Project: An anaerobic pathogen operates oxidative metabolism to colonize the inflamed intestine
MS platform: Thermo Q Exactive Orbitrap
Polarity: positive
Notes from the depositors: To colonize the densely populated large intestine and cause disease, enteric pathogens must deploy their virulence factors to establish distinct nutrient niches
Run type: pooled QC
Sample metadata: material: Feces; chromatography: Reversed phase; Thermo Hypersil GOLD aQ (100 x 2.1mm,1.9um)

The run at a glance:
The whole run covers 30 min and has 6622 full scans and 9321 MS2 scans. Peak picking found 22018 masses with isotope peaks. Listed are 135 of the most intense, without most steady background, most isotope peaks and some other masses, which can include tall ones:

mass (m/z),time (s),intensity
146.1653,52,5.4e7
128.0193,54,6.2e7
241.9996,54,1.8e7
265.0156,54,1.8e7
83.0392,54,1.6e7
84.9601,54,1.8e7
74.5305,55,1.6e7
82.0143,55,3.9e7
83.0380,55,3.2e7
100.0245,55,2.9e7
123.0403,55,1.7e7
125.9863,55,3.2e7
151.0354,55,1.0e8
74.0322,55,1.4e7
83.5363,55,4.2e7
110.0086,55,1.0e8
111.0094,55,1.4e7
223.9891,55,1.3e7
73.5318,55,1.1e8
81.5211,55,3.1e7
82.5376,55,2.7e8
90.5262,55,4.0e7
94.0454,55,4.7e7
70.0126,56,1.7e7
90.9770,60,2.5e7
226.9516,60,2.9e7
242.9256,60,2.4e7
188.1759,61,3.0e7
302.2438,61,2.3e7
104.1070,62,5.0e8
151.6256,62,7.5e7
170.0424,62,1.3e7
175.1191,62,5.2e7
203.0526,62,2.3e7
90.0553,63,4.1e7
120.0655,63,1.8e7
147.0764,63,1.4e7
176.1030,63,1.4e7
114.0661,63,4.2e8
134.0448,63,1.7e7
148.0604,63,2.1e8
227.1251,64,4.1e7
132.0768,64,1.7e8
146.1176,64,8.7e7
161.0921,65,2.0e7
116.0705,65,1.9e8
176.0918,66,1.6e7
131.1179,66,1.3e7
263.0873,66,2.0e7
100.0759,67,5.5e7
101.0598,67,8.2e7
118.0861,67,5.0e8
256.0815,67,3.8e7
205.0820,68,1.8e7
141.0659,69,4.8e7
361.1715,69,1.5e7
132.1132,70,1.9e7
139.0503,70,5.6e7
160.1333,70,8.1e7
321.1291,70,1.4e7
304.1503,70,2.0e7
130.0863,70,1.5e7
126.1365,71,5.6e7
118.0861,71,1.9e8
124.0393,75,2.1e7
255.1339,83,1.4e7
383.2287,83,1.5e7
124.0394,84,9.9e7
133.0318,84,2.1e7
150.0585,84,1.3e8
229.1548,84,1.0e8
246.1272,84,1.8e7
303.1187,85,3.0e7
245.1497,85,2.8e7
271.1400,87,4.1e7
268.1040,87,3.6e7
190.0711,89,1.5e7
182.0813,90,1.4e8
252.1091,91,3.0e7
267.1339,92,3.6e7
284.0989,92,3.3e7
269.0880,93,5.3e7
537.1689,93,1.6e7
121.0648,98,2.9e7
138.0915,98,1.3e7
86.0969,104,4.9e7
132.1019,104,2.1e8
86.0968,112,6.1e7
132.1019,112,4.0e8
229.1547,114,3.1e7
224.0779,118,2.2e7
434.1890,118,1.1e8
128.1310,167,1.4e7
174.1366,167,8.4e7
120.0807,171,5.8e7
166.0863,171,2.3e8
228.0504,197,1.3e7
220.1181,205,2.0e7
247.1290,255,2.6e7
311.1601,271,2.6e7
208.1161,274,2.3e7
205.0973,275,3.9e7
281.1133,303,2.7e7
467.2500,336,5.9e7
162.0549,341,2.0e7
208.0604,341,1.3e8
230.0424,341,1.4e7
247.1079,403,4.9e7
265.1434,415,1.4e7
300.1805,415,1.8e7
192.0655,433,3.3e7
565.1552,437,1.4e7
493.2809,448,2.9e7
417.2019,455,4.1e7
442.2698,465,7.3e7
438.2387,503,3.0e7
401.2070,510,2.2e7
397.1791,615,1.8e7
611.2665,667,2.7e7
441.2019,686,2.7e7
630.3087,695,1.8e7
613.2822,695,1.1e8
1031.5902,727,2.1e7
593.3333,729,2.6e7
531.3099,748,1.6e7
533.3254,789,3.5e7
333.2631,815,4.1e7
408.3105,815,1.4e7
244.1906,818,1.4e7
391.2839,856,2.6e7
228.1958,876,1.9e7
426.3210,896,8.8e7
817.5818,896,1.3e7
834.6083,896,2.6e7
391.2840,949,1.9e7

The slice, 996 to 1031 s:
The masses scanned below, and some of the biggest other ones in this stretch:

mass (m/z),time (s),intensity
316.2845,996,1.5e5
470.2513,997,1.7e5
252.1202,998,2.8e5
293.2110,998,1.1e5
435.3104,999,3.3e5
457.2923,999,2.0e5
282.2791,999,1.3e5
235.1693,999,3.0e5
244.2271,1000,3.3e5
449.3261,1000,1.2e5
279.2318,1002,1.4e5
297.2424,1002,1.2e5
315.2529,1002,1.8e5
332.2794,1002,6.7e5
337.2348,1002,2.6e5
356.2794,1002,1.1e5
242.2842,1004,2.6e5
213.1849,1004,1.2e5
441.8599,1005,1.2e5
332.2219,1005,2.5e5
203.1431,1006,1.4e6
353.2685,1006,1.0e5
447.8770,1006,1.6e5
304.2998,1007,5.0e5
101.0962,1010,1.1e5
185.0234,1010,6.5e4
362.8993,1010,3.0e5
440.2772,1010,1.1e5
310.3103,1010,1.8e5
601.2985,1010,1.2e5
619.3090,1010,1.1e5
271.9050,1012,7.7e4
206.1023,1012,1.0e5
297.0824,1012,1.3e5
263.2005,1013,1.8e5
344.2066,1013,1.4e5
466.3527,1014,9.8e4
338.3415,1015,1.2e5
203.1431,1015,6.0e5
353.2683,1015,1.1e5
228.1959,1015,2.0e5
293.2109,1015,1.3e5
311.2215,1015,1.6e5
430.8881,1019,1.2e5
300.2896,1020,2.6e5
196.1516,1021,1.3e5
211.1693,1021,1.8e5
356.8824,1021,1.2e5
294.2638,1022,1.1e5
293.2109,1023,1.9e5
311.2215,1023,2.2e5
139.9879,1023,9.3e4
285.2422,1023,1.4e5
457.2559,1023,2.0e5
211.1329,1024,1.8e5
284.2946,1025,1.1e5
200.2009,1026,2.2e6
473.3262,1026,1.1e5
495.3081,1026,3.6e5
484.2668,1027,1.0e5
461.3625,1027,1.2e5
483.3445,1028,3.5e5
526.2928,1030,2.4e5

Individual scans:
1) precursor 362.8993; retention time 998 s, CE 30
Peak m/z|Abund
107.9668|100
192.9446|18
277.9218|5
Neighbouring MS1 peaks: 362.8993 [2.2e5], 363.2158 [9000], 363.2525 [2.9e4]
Likely salt cluster ion: N4O12Na5+.

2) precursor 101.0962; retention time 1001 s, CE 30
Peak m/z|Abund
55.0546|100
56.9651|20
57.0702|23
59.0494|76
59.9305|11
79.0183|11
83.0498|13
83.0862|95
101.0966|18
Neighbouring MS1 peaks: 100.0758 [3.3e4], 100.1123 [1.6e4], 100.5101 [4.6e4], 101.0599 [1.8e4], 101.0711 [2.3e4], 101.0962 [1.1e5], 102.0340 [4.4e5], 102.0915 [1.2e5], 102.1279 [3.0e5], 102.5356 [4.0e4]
Likely formula C6H12O ([M+H]+, ion C6H13O+).
Assigned peaks: 101.0966 = C6H13O+ (precursor); 83.0862 = C6H11+ (H2O lost); 59.0494 = C3H7O+ (C3H6 lost); 57.0702 = C4H9+ (C2H4O lost); 55.0546 = C4H7+ (C2H6O lost)

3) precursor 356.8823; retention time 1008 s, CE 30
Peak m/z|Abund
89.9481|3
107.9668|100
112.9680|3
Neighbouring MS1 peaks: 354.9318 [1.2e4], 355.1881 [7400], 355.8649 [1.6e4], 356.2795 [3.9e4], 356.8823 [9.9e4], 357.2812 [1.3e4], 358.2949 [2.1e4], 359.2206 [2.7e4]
Likely inorganic or metal-containing ion.

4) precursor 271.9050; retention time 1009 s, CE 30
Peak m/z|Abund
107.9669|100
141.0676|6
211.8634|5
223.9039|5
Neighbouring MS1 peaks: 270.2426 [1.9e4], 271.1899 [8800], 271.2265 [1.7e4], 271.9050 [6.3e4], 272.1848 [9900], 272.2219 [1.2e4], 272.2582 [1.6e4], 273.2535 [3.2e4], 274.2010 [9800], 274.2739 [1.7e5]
Likely inorganic or metal-containing ion.

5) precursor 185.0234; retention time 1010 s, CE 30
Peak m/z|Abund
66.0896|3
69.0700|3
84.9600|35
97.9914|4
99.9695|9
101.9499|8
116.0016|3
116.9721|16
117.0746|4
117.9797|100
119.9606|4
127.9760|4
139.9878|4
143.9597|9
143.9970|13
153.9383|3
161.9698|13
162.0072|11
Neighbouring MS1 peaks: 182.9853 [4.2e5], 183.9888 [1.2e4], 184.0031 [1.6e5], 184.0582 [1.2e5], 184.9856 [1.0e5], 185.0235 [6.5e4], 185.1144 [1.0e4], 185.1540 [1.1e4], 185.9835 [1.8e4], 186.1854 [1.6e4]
Likely inorganic or metal-containing ion. The spectrum may be mixed.

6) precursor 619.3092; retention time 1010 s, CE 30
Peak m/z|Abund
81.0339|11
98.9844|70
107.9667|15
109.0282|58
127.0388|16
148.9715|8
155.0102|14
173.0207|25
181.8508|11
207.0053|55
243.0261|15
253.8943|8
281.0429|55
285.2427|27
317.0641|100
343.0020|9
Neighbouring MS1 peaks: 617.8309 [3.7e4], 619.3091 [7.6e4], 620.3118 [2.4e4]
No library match. Formula candidates: C28H52KO12+ 0.13. Fragments with one fitting formula: 127.0388 C6H7O3+, 109.0282 C6H5O2+, 81.0339 C5H5O+.

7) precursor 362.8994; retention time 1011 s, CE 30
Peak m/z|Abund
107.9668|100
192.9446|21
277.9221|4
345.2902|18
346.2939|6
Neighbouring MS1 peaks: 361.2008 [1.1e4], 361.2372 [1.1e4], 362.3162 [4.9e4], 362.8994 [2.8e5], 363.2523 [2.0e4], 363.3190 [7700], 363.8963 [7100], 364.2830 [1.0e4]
Likely salt cluster ion: N4O12Na5+.

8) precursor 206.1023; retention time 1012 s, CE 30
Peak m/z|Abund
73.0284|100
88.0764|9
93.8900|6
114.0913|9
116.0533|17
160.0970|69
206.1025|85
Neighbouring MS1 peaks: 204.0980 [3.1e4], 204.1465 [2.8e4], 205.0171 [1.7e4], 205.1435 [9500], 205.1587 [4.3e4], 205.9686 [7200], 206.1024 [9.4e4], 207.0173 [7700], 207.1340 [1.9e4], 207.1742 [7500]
Likely formula C8H15NO5 ([M+H]+, ion C8H16NO5+).
Assigned peaks: 206.1025 = C8H16NO5+ (precursor); 160.0970 = C7H14NO3+ (CH2O2 lost); 114.0913 = C6H12NO+ (C2H4O4 lost); 88.0764 = C4H10NO+; 73.0284 = C3H5O2+
Ranked candidates for C8H15NO5 [M+H]+: O=COCCN(CCO)CCOC=O (in silico): 12%; something else: 88%

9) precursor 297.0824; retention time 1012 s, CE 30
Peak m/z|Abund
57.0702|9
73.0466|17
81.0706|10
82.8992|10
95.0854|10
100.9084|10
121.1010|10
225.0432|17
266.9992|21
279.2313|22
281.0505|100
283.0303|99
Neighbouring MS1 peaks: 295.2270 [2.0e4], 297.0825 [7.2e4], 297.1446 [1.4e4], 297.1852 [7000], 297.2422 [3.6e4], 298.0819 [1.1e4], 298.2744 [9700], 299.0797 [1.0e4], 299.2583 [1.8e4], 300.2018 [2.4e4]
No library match. Formula: undetermined. Fragments with one fitting formula: 95.0854 C7H11+, 57.0702 C4H9+.

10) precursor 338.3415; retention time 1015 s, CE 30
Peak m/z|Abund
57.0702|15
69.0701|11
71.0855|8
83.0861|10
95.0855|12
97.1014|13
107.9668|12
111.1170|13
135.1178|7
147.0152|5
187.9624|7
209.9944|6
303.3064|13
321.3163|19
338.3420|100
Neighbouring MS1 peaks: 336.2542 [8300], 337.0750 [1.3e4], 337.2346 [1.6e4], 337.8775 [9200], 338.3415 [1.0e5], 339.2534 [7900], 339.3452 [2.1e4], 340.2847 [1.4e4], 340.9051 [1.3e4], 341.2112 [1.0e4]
Ion formula C22H44NO+; adduct and structure open.
Assigned peaks: 338.3420 = C22H44NO+ (precursor); 321.3163 = C22H41O+ (NH3 lost); 135.1178 = C10H15+; 111.1170 = C8H15+; 97.1014 = C7H13+; 95.0855 = C7H11+; 83.0861 = C6H11+; 71.0855 = C5H11+; 69.0701 = C5H9+; 57.0702 = C4H9+

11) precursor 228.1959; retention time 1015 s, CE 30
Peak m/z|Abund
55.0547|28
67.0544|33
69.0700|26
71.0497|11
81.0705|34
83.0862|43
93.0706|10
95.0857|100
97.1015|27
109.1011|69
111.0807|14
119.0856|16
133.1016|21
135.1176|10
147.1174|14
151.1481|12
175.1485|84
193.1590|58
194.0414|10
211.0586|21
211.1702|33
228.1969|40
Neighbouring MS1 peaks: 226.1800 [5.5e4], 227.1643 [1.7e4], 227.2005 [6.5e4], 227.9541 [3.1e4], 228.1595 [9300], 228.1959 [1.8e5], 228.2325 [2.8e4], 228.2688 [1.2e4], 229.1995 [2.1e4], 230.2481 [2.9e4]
Ion formula C13H26NO2+; adduct and structure open.
Assigned peaks: 228.1969 = C13H26NO2+ (precursor); 211.1702 = C13H23O2+ (NH3 lost); 193.1590 = C13H21O+ (H2O + NH3 lost); 175.1485 = C13H19+ (2 H2O + NH3 lost); 151.1481 = C11H19+ (C2H7NO2 lost); 147.1174 = C11H15+; 135.1176 = C10H15+; 133.1016 = C10H13+; 119.0856 = C9H11+; 111.0807 = C7H11O+; 109.1011 = C8H13+; 97.1015 = C7H13+; 95.0857 = C7H11+; 93.0706 = C7H9+; 83.0862 = C6H11+; 81.0705 = C6H9+; 71.0497 = C4H7O+; 69.0700 = C5H9+; 67.0544 = C5H7+; 55.0547 = C4H7+

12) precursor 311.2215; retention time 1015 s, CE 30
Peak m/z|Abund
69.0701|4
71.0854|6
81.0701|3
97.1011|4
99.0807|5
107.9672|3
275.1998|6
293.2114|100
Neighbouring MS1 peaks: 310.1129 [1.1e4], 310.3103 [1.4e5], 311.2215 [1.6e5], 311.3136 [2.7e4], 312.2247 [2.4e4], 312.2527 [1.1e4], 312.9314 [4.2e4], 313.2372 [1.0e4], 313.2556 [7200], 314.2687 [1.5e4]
Ion formula C18H31O4+; adduct and structure open. Likely class: Fatty Acyls.
Assigned peaks: 293.2114 = C18H29O3+ (H2O lost); 275.1998 = C18H27O2+ (2 H2O lost); 99.0807 = C6H11O+; 71.0854 = C5H11+; 69.0701 = C5H9+

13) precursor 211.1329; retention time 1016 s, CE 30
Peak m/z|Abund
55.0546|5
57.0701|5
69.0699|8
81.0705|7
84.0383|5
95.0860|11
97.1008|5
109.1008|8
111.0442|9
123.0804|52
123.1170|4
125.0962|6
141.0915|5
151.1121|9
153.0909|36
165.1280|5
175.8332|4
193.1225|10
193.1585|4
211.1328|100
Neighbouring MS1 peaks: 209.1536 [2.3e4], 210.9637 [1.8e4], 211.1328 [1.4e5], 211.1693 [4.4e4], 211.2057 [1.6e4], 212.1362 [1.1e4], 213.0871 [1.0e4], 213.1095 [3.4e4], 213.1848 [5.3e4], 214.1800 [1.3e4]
Ion formula C12H19O3+; adduct and structure open.
Assigned peaks: 211.1328 = C12H19O3+ (precursor); 193.1225 = C12H17O2+ (H2O lost); 165.1280 = C11H17O+ (CH2O2 lost); 153.0909 = C9H13O2+ (C3H6O lost); 151.1121 = C10H15O+ (C2H4O2 lost); 141.0915 = C8H13O2+ (C4H6O lost); 125.0962 = C8H13O+ (C4H6O2 lost); 123.1170 = C9H15+ (C3H4O3 lost); 123.0804 = C8H11O+ (C4H8O2 lost); 111.0442 = C6H7O2+; 109.1008 = C8H13+; 97.1008 = C7H13+; 95.0860 = C7H11+; 81.0705 = C6H9+; 69.0699 = C5H9+; 57.0701 = C4H9+; 55.0546 = C4H7+

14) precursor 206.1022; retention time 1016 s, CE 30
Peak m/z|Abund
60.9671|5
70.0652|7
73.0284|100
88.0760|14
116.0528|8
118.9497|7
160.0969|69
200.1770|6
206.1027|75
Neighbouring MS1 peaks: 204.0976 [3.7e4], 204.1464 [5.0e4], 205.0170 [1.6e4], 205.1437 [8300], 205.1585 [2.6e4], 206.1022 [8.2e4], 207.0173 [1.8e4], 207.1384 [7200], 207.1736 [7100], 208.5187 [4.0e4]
Likely formula C8H15NO5 ([M+H]+, ion C8H16NO5+). Likely class: Carboxylic acids and derivatives.
Assigned peaks: 206.1027 = C8H16NO5+ (precursor); 160.0969 = C7H14NO3+ (CH2O2 lost); 88.0760 = C4H10NO+; 73.0284 = C3H5O2+; 70.0652 = C4H8N+
Ranked candidates for C8H15NO5 [M+H]+: O=COCCN(CCO)CCOC=O (in silico): 12%; something else: 88%

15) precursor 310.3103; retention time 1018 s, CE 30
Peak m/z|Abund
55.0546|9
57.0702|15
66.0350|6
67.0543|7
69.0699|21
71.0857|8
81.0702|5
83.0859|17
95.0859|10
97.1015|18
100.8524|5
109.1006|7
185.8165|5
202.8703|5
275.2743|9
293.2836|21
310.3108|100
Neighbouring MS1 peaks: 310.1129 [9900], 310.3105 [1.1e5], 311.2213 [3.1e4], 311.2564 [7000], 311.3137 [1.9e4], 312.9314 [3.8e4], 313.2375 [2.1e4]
Ion formula C20H40NO+; adduct and structure open.
Assigned peaks: 310.3108 = C20H40NO+ (precursor); 293.2836 = C20H37O+ (NH3 lost); 275.2743 = C20H35+ (H2O + NH3 lost); 109.1006 = C8H13+; 97.1015 = C7H13+; 95.0859 = C7H11+; 83.0859 = C6H11+; 81.0702 = C6H9+; 71.0857 = C5H11+; 69.0699 = C5H9+; 67.0543 = C5H7+; 57.0702 = C4H9+; 55.0546 = C4H7+

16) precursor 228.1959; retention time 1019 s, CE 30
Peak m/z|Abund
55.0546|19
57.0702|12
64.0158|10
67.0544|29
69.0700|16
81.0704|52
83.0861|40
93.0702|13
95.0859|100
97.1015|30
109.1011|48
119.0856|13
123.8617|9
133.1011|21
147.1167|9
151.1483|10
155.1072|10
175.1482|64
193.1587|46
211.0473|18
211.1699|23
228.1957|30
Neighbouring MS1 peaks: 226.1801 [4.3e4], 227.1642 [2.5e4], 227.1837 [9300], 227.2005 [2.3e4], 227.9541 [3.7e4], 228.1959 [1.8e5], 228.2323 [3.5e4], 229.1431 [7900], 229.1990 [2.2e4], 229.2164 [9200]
Ion formula C13H26NO2+; adduct and structure open.
Assigned peaks: 228.1957 = C13H26NO2+ (precursor); 211.1699 = C13H23O2+ (NH3 lost); 193.1587 = C13H21O+ (H2O + NH3 lost); 175.1482 = C13H19+ (2 H2O + NH3 lost); 155.1072 = C9H15O2+ (C4H11N lost); 151.1483 = C11H19+ (C2H7NO2 lost); 147.1167 = C11H15+; 133.1011 = C10H13+; 119.0856 = C9H11+; 109.1011 = C8H13+; 97.1015 = C7H13+; 95.0859 = C7H11+; 93.0702 = C7H9+; 83.0861 = C6H11+; 81.0704 = C6H9+; 69.0700 = C5H9+; 67.0544 = C5H7+; 57.0702 = C4H9+; 55.0546 = C4H7+

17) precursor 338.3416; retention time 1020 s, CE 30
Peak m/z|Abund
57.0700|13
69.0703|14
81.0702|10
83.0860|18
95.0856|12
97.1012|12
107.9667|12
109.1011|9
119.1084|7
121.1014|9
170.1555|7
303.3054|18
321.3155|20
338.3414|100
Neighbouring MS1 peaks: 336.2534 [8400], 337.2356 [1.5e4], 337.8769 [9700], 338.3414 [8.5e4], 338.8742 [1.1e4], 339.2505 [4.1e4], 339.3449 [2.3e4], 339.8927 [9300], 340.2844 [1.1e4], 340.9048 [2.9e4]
Ion formula C22H44NO+; adduct and structure open.
Assigned peaks: 338.3414 = C22H44NO+ (precursor); 321.3155 = C22H41O+ (NH3 lost); 303.3054 = C22H39+ (H2O + NH3 lost); 121.1014 = C9H13+; 109.1011 = C8H13+; 97.1012 = C7H13+; 95.0856 = C7H11+; 83.0860 = C6H11+; 81.0702 = C6H9+; 69.0703 = C5H9+; 57.0700 = C4H9+

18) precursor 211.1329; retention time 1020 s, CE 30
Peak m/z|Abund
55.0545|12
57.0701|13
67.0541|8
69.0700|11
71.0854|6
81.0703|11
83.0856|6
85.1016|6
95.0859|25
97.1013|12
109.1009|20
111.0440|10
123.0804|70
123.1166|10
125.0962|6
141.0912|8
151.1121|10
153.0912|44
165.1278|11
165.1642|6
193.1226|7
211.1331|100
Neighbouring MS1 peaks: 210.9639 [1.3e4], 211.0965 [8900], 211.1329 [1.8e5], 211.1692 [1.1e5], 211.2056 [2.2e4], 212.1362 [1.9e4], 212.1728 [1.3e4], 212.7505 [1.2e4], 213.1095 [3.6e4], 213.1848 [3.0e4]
Ion formula C12H19O3+; adduct and structure open.
Assigned peaks: 211.1331 = C12H19O3+ (precursor); 193.1226 = C12H17O2+ (H2O lost); 165.1278 = C11H17O+ (CH2O2 lost); 153.0912 = C9H13O2+ (C3H6O lost); 151.1121 = C10H15O+ (C2H4O2 lost); 141.0912 = C8H13O2+ (C4H6O lost); 125.0962 = C8H13O+ (C4H6O2 lost); 123.1166 = C9H15+ (C3H4O3 lost); 123.0804 = C8H11O+ (C4H8O2 lost); 111.0440 = C6H7O2+; 109.1009 = C8H13+; 97.1013 = C7H13+; 95.0859 = C7H11+; 85.1016 = C6H13+; 83.0856 = C6H11+; 81.0703 = C6H9+; 71.0854 = C5H11+; 69.0700 = C5H9+; 67.0541 = C5H7+; 57.0701 = C4H9+; 55.0545 = C4H7+

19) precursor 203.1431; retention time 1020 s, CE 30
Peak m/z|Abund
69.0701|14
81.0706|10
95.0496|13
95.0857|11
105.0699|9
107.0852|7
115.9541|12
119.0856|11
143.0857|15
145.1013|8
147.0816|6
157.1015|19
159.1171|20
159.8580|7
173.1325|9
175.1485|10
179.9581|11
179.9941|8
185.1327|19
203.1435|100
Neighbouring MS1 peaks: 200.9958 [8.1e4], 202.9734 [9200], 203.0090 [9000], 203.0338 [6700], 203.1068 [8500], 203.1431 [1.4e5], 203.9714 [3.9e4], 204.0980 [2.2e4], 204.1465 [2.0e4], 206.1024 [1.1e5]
Ion formula C14H19O+; adduct and structure open.
Assigned peaks: 203.1435 = C14H19O+ (precursor); 185.1327 = C14H17+ (H2O lost); 175.1485 = C13H19+ (CO lost); 173.1325 = C13H17+ (CH2O lost); 159.1171 = C12H15+ (C2H4O lost); 157.1015 = C12H13+ (C2H6O lost); 145.1013 = C11H13+ (C3H6O lost); 143.0857 = C11H11+ (C3H8O lost); 119.0856 = C9H11+ (C5H8O lost); 107.0852 = C8H11+ (C6H8O lost); 105.0699 = C8H9+ (C6H10O lost); 95.0857 = C7H11+; 95.0496 = C6H7O+; 81.0706 = C6H9+; 69.0701 = C5H9+

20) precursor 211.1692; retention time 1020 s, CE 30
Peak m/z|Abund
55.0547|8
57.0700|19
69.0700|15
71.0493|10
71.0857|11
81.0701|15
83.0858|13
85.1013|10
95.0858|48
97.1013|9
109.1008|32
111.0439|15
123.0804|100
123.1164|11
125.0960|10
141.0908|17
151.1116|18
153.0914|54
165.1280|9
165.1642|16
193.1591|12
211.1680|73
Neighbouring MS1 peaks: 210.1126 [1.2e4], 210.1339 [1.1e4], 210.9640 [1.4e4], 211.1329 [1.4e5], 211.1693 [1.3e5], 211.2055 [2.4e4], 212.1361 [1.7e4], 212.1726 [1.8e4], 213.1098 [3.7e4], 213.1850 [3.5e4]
Ion formula C13H23O2+; adduct and structure open.
Assigned peaks: 211.1680 = C13H23O2+ (precursor); 193.1591 = C13H21O+ (H2O lost); 165.1642 = C12H21+ (CH2O2 lost); 165.1280 = C11H17O+ (C2H6O lost); 153.0914 = C9H13O2+ (C4H10 lost); 151.1116 = C10H15O+ (C3H8O lost); 141.0908 = C8H13O2+ (C5H10 lost); 125.0960 = C8H13O+ (C5H10O lost); 123.1164 = C9H15+ (C4H8O2 lost); 123.0804 = C8H11O+ (C5H12O lost); 111.0439 = C6H7O2+; 109.1008 = C8H13+; 97.1013 = C7H13+; 95.0858 = C7H11+; 85.1013 = C6H13+; 83.0858 = C6H11+; 81.0701 = C6H9+; 71.0857 = C5H11+; 71.0493 = C4H7O+; 69.0700 = C5H9+; 57.0700 = C4H9+; 55.0547 = C4H7+

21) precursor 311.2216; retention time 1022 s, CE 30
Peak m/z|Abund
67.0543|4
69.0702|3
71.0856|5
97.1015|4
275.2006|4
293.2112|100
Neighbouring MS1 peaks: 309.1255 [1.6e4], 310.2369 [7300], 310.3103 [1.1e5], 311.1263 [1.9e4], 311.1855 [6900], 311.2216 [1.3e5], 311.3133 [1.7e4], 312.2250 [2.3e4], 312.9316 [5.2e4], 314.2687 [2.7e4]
Ion formula C18H31O4+; adduct and structure open.
Assigned peaks: 293.2112 = C18H29O3+ (H2O lost); 275.2006 = C18H27O2+ (2 H2O lost); 97.1015 = C7H13+; 71.0856 = C5H11+

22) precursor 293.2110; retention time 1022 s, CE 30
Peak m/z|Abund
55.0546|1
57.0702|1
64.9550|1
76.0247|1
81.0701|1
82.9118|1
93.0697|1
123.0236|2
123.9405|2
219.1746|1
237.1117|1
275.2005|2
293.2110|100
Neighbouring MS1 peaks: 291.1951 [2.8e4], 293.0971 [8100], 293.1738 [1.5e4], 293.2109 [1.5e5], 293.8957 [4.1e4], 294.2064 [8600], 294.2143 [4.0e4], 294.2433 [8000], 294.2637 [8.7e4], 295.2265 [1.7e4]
Comes out with scan 21, whose fragments include this mass, so it may be a piece formed before the scan. Without that clue: Best ion formula, uncertain: C18H29O3+.

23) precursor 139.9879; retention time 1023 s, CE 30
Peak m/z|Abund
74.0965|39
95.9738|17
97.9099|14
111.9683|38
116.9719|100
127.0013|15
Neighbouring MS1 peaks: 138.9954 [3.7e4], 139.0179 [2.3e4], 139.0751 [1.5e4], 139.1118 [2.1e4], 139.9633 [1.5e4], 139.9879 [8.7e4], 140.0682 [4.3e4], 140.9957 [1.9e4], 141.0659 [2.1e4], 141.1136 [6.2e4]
Likely inorganic or metal-containing ion.

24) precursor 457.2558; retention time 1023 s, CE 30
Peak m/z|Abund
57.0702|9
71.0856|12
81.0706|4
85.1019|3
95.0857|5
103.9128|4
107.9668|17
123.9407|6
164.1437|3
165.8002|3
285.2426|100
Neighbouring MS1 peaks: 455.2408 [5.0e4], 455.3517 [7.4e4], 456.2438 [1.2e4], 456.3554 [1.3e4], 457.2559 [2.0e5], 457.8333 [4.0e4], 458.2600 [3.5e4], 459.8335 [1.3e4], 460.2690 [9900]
Tentatively the lipid LPG 14:0 (C20H41O9P, [M+H]+).
Assigned peaks: 285.2426 = C17H33O3+; 95.0857 = C7H11+; 81.0706 = C6H9+; 71.0856 = C5H11+; 57.0702 = C4H9+

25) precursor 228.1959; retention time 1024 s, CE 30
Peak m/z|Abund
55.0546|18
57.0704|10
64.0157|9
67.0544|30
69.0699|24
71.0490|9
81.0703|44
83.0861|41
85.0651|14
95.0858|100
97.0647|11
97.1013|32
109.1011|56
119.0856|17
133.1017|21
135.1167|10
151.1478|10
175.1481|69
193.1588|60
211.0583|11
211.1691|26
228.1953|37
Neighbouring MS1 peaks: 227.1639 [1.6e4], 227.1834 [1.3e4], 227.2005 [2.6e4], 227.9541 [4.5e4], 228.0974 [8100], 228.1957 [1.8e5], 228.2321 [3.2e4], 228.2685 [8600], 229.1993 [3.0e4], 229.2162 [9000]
Ion formula C13H26NO2+; adduct and structure open.
Assigned peaks: 228.1953 = C13H26NO2+ (precursor); 211.1691 = C13H23O2+ (NH3 lost); 193.1588 = C13H21O+ (H2O + NH3 lost); 175.1481 = C13H19+ (2 H2O + NH3 lost); 151.1478 = C11H19+ (C2H7NO2 lost); 135.1167 = C10H15+; 133.1017 = C10H13+; 119.0856 = C9H11+; 109.1011 = C8H13+; 97.1013 = C7H13+; 97.0647 = C6H9O+; 95.0858 = C7H11+; 85.0651 = C5H9O+; 83.0861 = C6H11+; 81.0703 = C6H9+; 71.0490 = C4H7O+; 69.0699 = C5H9+; 67.0544 = C5H7+; 57.0704 = C4H9+; 55.0546 = C4H7+

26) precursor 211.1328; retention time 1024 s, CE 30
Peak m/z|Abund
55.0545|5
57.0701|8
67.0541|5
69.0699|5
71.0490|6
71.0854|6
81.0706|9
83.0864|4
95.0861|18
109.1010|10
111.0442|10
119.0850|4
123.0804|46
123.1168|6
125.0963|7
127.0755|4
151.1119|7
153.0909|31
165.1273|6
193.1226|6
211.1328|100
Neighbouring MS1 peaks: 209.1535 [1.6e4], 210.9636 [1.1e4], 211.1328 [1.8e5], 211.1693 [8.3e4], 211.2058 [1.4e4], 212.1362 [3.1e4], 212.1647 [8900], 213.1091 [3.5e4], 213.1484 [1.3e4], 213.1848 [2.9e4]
Ion formula C12H19O3+; adduct and structure open.
Assigned peaks: 211.1328 = C12H19O3+ (precursor); 193.1226 = C12H17O2+ (H2O lost); 165.1273 = C11H17O+ (CH2O2 lost); 153.0909 = C9H13O2+ (C3H6O lost); 151.1119 = C10H15O+ (C2H4O2 lost); 127.0755 = C7H11O2+ (C5H8O lost); 125.0963 = C8H13O+ (C4H6O2 lost); 123.1168 = C9H15+ (C3H4O3 lost); 123.0804 = C8H11O+ (C4H8O2 lost); 119.0850 = C9H11+ (C3H8O3 lost); 111.0442 = C6H7O2+; 109.1010 = C8H13+; 95.0861 = C7H11+; 83.0864 = C6H11+; 81.0706 = C6H9+; 71.0854 = C5H11+; 71.0490 = C4H7O+; 69.0699 = C5H9+; 67.0541 = C5H7+; 57.0701 = C4H9+; 55.0545 = C4H7+

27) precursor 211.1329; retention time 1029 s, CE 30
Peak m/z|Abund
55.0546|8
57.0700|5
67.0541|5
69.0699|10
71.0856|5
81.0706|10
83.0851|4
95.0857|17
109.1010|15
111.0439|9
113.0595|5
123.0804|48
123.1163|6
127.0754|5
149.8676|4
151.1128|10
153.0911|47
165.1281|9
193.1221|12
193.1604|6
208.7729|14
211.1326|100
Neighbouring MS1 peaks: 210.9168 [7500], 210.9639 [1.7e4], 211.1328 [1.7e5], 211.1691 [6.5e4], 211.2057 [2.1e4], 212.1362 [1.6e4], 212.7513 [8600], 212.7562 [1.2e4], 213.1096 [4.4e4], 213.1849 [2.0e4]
Ion formula C12H19O3+; adduct and structure open.
Assigned peaks: 211.1326 = C12H19O3+ (precursor); 193.1221 = C12H17O2+ (H2O lost); 165.1281 = C11H17O+ (CH2O2 lost); 153.0911 = C9H13O2+ (C3H6O lost); 151.1128 = C10H15O+ (C2H4O2 lost); 127.0754 = C7H11O2+ (C5H8O lost); 123.1163 = C9H15+ (C3H4O3 lost); 123.0804 = C8H11O+ (C4H8O2 lost); 113.0595 = C6H9O2+ (C6H10O lost); 111.0439 = C6H7O2+; 109.1010 = C8H13+; 95.0857 = C7H11+; 83.0851 = C6H11+; 81.0706 = C6H9+; 71.0856 = C5H11+; 69.0699 = C5H9+; 67.0541 = C5H7+; 57.0700 = C4H9+; 55.0546 = C4H7+

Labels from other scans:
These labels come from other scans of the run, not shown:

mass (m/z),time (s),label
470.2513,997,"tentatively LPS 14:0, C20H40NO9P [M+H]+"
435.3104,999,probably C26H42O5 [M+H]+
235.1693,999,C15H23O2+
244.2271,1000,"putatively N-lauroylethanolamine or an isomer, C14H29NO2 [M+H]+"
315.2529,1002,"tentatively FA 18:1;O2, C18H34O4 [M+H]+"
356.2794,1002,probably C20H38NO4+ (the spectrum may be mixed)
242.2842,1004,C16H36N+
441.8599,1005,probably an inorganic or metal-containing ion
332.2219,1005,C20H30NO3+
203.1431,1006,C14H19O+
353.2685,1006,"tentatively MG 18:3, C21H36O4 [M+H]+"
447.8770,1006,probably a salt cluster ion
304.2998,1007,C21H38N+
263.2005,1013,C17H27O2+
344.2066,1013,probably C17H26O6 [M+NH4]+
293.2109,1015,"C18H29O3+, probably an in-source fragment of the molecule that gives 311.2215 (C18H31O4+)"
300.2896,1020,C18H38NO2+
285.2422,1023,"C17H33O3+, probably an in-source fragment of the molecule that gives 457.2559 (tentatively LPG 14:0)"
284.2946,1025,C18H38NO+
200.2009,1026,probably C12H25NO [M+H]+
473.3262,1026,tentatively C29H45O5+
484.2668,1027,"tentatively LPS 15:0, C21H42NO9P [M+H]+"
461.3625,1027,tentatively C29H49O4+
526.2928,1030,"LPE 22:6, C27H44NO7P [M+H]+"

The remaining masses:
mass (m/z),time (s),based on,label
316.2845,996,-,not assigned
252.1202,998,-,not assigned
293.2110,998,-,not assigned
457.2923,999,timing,probably [M+Na]+ of the molecule that gives 435.3104 (C26H42O5)
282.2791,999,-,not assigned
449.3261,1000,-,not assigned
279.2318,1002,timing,probably [M+H-2H2O]+ of the molecule that gives 315.2529 (tentatively FA 18:1;O2)
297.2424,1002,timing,probably [M+H-H2O]+ of the molecule that gives 315.2529 (tentatively FA 18:1;O2)
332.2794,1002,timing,probably [M+NH4]+ of the molecule that gives 315.2529 (tentatively FA 18:1;O2)
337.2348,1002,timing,probably [M+Na]+ of the molecule that gives 315.2529 (tentatively FA 18:1;O2)
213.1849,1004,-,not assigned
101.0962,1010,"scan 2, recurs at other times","probably C6H12O [M+H]+ (perhaps background, or a peak's tail)"
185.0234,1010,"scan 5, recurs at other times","probably an inorganic or metal-containing ion (perhaps background, or a peak's tail)"
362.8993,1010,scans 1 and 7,probably a salt cluster ion
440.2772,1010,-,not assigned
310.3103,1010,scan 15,C20H40NO+
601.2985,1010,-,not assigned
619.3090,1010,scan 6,not assigned
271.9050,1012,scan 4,probably an inorganic or metal-containing ion
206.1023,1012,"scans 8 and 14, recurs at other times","probably C8H15NO5 [M+H]+ (perhaps background, or a peak's tail)"
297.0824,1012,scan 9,not assigned
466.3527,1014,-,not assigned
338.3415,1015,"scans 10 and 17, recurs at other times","C22H44NO+ (perhaps background, or a peak's tail)"
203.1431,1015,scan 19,C14H19O+
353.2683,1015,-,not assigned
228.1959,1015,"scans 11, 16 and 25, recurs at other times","C13H26NO2+ (perhaps background, or a peak's tail)"
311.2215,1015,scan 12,C18H31O4+
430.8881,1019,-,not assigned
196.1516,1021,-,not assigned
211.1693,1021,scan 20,C13H23O2+
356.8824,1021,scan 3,probably an inorganic or metal-containing ion
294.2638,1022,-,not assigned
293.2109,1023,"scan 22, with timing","C18H29O3+, probably an in-source fragment of the molecule that gives 311.2215 (C18H31O4+)"
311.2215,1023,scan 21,C18H31O4+
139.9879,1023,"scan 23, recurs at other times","probably an inorganic or metal-containing ion (perhaps background, or a peak's tail)"
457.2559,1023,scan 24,"tentatively LPG 14:0, C20H41O9P [M+H]+"
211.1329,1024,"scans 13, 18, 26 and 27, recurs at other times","C12H19O3+ (perhaps background, or a peak's tail)"
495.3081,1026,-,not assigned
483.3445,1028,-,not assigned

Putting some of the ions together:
- At 999 s, 2 masses probably come from one molecule, C26H42O5: 435.3104 [M+H]+ and 457.2923 [M+Na]+.
- At 1002 s, 5 masses probably come from one molecule, tentatively FA 18:1;O2 (C18H34O4): 315.2529 [M+H]+, 337.2348 [M+Na]+, 332.2794 [M+NH4]+, 297.2424 [M+H-H2O]+ and 279.2318 [M+H-2H2O]+.
- At 1023 s, 2 masses probably come from one molecule, tentatively LPG 14:0 (C20H41O9P): 457.2559 [M+H]+ and 285.2422 fragment.